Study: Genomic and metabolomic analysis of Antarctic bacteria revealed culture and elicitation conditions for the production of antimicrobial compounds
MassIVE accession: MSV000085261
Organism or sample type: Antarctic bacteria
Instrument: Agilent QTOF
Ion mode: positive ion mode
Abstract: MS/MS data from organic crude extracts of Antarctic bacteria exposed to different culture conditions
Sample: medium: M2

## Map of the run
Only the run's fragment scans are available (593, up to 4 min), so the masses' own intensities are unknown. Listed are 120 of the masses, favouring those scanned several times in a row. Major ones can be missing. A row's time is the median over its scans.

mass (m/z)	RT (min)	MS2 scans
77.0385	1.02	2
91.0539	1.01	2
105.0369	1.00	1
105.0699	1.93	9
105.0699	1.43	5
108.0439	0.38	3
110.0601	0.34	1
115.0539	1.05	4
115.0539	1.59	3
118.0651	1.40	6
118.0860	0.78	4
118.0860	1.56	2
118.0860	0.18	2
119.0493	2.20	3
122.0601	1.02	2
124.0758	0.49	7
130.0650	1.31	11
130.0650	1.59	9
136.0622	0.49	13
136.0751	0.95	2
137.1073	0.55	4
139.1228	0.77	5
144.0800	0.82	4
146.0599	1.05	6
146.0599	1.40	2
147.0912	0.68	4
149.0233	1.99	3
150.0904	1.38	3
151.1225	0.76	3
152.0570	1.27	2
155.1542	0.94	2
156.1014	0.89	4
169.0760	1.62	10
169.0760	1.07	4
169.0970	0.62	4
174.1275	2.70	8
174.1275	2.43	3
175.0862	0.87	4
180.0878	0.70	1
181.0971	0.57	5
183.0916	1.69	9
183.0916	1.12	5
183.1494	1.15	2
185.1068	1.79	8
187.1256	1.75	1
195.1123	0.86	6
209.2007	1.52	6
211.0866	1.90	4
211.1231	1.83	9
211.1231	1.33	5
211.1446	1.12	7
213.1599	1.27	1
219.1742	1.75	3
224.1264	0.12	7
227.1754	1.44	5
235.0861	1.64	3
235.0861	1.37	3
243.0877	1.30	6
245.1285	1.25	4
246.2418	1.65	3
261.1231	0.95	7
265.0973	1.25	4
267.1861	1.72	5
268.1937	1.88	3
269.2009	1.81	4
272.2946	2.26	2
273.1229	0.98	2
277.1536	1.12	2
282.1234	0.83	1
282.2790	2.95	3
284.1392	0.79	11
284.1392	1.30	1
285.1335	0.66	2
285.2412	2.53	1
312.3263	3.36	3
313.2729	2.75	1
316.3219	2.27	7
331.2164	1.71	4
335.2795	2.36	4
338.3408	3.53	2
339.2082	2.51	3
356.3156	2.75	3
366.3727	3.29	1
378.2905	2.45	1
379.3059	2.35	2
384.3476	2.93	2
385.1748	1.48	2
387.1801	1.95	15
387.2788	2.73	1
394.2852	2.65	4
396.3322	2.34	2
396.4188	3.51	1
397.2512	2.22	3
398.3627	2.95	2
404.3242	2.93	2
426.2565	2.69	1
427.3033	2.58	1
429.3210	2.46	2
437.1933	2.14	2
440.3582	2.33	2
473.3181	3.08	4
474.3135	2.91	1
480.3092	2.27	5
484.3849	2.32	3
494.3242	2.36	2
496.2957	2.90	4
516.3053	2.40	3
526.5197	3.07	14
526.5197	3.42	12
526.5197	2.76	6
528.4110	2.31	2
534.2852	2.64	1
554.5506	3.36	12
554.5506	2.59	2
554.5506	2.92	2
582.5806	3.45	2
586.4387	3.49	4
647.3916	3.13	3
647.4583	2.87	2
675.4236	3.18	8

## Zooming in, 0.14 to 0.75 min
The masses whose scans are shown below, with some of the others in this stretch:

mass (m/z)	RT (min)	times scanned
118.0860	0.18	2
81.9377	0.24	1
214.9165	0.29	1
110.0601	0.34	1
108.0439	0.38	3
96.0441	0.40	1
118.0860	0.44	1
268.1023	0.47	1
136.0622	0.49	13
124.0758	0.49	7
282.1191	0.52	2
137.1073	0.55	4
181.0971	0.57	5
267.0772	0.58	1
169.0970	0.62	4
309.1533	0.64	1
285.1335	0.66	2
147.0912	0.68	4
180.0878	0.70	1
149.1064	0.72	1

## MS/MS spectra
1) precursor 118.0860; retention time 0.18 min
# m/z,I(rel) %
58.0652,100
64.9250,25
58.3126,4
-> Composition C5H12NO2+; not identified further. A better scan would help confirm this.
Peak formulas, by exact mass:
- m/z 58.0652 C3H8N+ (C2H4O2 lost)

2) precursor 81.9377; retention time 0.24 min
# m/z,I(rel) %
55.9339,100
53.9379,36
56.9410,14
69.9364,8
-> Reads as inorganic or metal-containing ion.

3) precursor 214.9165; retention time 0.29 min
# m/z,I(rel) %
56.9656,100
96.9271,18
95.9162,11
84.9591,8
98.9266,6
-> Reads as inorganic or metal-containing ion.

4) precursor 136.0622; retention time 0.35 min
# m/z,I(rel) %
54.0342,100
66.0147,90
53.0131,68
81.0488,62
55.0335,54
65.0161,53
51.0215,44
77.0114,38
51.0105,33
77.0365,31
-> Best ion formula, uncertain: C5H6N5+. Much of the strong signal is not assigned to this ion.

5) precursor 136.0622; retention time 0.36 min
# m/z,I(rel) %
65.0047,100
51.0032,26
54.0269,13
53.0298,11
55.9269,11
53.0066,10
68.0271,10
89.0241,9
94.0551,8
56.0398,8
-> Best ion formula, uncertain: C5H6N5+. A better scan would help confirm this. Much of the strong signal is not assigned to this ion.

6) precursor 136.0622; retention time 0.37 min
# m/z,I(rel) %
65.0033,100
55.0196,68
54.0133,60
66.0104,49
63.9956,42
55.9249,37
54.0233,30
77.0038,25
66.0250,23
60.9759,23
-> Best ion formula, uncertain: C5H6N5+. A better scan would help confirm this. Much of the strong signal is not assigned to this ion.

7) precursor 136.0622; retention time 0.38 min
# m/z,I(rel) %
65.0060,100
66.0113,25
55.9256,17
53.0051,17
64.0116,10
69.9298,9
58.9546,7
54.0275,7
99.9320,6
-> Best ion formula, uncertain: C5H6N5+. A better scan would help confirm this. Much of the strong signal is not assigned to this ion.

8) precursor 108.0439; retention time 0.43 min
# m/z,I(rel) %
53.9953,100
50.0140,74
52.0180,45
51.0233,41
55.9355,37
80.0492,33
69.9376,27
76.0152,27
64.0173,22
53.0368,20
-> C6H6NO+; most likely C6H5NO as [M+H]+. No structure assigned.
Peak formulas, by exact mass:
- m/z 80.0492 C5H6N+ (CO lost)
- m/z 64.0173 C4H2N+ (C2H4O lost)
- m/z 53.0368 C4H5+ (C2HNO lost)
- m/z 52.0180 C3H2N+ (C3H4O lost)
- m/z 51.0233 C4H3+ (C2H3NO lost)

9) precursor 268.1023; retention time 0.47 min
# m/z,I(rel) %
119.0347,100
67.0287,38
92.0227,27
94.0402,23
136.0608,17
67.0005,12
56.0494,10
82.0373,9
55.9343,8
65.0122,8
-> Likely Adenosine, Nc1ncnc2c1ncn2C1OC(CO)C(O)C1O (C10H13N5O4, [M+H]+). Class: Purine nucleosides.
Ranked candidates for C10H13N5O4 [M+H]+:
- Adenosine, Nc1ncnc2c1ncn2C1OC(CO)C(O)C1O (0.76)
- something else (0.24)
Peak formulas, by exact mass:
- m/z 136.0608 C5H6N5+ protonated adenine
- m/z 94.0402 C4H4N3+ (C6H10N2O4 lost)
- m/z 92.0227 C4H2N3+ (C6H12N2O4 lost)
- m/z 67.0287 C3H3N2+
- m/z 65.0122 C3HN2+
- m/z 56.0494 C3H6N+

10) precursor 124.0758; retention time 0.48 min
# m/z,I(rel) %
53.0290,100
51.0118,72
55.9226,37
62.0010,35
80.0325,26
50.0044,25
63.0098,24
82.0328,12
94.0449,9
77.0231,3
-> Best ion formula, uncertain: C7H10NO+. Much of the strong signal is not assigned to this ion.

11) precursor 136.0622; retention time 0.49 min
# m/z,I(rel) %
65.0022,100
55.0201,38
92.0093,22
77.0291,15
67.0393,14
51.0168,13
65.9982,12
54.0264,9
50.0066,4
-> Best ion formula, uncertain: C5H6N5+. A better scan would help confirm this. Much of the strong signal is not assigned to this ion.

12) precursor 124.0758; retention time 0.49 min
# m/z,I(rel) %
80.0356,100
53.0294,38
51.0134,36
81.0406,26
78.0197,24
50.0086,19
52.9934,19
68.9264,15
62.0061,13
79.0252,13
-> Composition C7H10NO+; not identified further. Much of the strong signal is not assigned to this ion.

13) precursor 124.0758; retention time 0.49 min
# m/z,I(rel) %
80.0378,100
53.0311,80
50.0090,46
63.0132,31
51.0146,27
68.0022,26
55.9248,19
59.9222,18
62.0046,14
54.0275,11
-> Composition C7H10NO+; not identified further. Much of the strong signal is not assigned to this ion.

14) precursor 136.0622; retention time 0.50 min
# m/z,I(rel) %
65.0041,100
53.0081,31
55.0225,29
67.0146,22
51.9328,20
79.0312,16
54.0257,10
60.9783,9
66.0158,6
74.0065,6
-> Best ion formula, uncertain: C5H6N5+. A better scan would help confirm this. Much of the strong signal is not assigned to this ion.

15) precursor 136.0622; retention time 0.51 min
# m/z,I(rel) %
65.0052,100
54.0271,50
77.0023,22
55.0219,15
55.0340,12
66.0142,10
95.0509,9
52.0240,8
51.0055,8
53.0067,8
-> Best ion formula, uncertain: C5H6N5+. A better scan would help confirm this. Much of the strong signal is not assigned to this ion.

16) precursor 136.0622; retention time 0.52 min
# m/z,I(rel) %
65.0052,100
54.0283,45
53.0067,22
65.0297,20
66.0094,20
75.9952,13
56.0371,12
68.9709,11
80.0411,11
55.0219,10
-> Best ion formula, uncertain: C5H6N5+. A better scan would help confirm this. Much of the strong signal is not assigned to this ion.

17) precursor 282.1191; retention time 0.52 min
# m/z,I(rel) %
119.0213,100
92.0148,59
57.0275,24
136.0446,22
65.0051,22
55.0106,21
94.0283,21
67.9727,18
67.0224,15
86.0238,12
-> Best ion formula, uncertain: C11H16N5O4+. Much of the strong signal is not assigned to this ion.

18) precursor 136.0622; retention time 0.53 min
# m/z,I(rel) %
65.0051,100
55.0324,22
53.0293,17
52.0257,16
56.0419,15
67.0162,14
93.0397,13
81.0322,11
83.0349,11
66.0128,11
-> Best ion formula, uncertain: C5H6N5+. A better scan would help confirm this. Much of the strong signal is not assigned to this ion.

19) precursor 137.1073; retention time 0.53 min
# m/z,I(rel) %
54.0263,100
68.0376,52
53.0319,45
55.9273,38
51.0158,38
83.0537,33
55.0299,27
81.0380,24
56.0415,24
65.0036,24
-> Composition C8H13N2+; not identified further. A better scan would help confirm this. Much of the strong signal is not assigned to this ion.

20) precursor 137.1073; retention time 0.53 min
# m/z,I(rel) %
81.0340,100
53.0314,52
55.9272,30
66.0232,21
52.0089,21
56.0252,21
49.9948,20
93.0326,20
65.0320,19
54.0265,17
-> Composition C8H13N2+; not identified further. A better scan would help confirm this. Much of the strong signal is not assigned to this ion.

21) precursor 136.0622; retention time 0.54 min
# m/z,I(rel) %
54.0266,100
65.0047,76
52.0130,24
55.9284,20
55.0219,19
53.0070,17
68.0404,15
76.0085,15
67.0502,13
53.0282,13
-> Best ion formula, uncertain: C5H6N5+. A better scan would help confirm this. Much of the strong signal is not assigned to this ion.

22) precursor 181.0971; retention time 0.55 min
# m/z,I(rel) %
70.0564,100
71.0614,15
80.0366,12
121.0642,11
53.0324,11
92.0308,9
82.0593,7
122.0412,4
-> Best ion formula, uncertain: C9H13N2O2+. A better scan would help confirm this. Much of the strong signal is not assigned to this ion.

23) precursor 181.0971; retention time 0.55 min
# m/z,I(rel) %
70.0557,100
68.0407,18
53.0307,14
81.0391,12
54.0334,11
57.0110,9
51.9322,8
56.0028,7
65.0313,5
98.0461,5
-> Best ion formula, uncertain: C9H13N2O2+. A better scan would help confirm this. Much of the strong signal is not assigned to this ion.

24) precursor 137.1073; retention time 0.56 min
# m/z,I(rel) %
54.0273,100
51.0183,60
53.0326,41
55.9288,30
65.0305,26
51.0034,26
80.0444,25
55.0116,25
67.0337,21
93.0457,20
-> Composition C8H13N2+; not identified further. A better scan would help confirm this. Much of the strong signal is not assigned to this ion.

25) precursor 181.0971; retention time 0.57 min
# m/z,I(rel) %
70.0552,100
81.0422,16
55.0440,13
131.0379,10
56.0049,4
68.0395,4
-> Best ion formula, uncertain: C9H13N2O2+. A better scan would help confirm this. Much of the strong signal is not assigned to this ion.

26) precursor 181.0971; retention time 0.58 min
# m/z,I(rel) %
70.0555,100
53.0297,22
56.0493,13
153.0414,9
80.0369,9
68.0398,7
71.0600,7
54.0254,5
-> Best ion formula, uncertain: C9H13N2O2+. A better scan would help confirm this. Much of the strong signal is not assigned to this ion.

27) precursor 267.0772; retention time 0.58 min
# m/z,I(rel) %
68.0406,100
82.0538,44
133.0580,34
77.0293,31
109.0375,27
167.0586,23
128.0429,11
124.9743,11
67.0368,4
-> Best ion formula, uncertain: C15H11N2O3+. A better scan would help confirm this. Much of the strong signal is not assigned to this ion.

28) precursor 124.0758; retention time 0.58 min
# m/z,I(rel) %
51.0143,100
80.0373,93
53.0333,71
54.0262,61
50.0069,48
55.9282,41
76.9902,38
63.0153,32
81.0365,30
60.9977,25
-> Composition C7H10NO+; not identified further. A better scan would help confirm this. Much of the strong signal is not assigned to this ion.

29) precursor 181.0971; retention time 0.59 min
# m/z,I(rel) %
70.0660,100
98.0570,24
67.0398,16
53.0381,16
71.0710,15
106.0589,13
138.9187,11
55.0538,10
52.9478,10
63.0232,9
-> Best ion formula, uncertain: C9H13N2O2+.
Peak formulas, by exact mass:
- m/z 70.0660 C4H8N+ (C5H5NO2 lost)
- m/z 63.0232 C5H3+ (C4H10N2O2 lost)
- m/z 55.0538 C4H7+ (C5H6N2O2 lost)
- m/z 53.0381 C4H5+ (C5H8N2O2 lost)

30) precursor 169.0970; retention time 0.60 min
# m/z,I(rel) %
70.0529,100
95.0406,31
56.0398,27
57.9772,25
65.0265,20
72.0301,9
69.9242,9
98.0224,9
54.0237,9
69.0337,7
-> C8H13N2O2+; most likely C8H12N2O2 as [M+H]+. No structure assigned. A better scan would help confirm this.
Peak formulas, by exact mass:
- m/z 98.0224 C4H4NO2+ (C4H9N lost)
- m/z 69.0337 C4H5O+ (C4H8N2O lost)

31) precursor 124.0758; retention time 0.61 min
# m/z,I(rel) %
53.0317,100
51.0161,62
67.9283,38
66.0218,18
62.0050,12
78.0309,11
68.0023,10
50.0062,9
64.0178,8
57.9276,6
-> Composition C7H10NO+; not identified further. Much of the strong signal is not assigned to this ion.

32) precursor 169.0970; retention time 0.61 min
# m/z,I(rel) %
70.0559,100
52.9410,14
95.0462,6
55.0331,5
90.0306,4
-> Best ion formula, uncertain: C8H13N2O2+. A better scan would help confirm this. Much of the strong signal is not assigned to this ion.

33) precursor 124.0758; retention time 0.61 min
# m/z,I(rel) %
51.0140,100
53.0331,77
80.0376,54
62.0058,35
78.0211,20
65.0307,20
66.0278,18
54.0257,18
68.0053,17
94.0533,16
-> Composition C7H10NO+; not identified further. A better scan would help confirm this. Much of the strong signal is not assigned to this ion.

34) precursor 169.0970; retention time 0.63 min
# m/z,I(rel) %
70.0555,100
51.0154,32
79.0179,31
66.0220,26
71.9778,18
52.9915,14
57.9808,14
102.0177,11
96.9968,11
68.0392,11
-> Best ion formula, uncertain: C8H13N2O2+. A better scan would help confirm this. Much of the strong signal is not assigned to this ion.

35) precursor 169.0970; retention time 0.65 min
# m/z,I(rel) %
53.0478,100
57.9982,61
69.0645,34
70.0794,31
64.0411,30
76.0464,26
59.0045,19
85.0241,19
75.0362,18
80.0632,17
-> Best ion formula, uncertain: C8H13N2O2+. A better scan would help confirm this. Much of the strong signal is not assigned to this ion.

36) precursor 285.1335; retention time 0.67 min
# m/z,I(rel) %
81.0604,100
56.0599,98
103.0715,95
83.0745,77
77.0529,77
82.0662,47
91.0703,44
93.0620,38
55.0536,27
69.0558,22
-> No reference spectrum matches. Formula: undetermined. Fragments with one fitting formula: 55.0536 C4H7+.

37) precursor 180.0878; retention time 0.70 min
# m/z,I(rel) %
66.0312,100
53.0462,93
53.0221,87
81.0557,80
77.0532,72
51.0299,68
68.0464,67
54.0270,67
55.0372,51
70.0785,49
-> Best ion formula, uncertain: C7H10N5O+. A better scan would help confirm this. Much of the strong signal is not assigned to this ion.

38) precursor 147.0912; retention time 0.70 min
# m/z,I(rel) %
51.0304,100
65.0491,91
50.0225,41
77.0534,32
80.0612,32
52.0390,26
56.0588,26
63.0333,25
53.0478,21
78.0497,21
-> Composition C9H11N2+; not identified further. A better scan would help confirm this. Much of the strong signal is not assigned to this ion.

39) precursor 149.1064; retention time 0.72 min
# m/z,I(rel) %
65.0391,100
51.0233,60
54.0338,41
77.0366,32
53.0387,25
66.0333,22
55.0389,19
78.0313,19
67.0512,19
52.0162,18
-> C9H13N2+; most likely C9H12N2 as [M+H]+. No structure assigned.
Ranked candidates for C9H12N2 [M+H]+:
- pentacyclo[4.3.0.02,5.03,8.04,7]nonane-2,4-diamine, NC12C3CC4C5C3C1C5(N)C42 (0.11)
- 2,3-Dimethyl-5-(2-propenyl)pyrazine, C=CCc1cnc(C)c(C)n1 (0.05)
- something else (0.84)
Peak formulas, by exact mass:
- m/z 66.0333 C4H4N+ (C5H9N lost)
- m/z 65.0391 C5H5+ (C4H8N2 lost)
- m/z 54.0338 C3H4N+ (C6H9N lost)
- m/z 53.0387 C4H5+ (C5H8N2 lost)
- m/z 51.0233 C4H3+ (C5H10N2 lost)

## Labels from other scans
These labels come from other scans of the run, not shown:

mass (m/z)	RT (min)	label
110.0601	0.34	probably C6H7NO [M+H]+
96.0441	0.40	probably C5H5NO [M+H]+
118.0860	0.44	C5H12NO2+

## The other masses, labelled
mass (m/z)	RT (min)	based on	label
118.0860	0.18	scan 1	probably C5H12NO2+
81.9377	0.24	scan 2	probably an inorganic or metal-containing ion
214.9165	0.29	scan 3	probably an inorganic or metal-containing ion
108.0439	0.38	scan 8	probably C6H5NO [M+H]+
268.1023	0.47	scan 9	likely Adenosine, C10H13N5O4 [M+H]+
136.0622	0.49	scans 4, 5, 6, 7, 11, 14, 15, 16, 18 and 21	tentatively C5H6N5+ (the spectrum may be mixed)
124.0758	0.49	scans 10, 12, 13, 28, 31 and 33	tentatively C7H10NO+ (the spectrum may be mixed)
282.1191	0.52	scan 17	tentatively C11H16N5O4+ (the spectrum may be mixed)
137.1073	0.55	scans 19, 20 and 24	probably C8H13N2+ (the spectrum may be mixed)
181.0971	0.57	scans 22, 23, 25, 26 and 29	tentatively C9H13N2O2+ (the spectrum may be mixed)
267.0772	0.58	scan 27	tentatively C15H11N2O3+ (the spectrum may be mixed)
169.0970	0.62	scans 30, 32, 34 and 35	probably C8H12N2O2 [M+H]+
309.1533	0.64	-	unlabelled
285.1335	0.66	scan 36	unlabelled
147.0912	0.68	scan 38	probably C9H11N2+ (the spectrum may be mixed)
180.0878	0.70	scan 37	tentatively C7H10N5O+ (the spectrum may be mixed)
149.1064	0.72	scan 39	probably C9H12N2 [M+H]+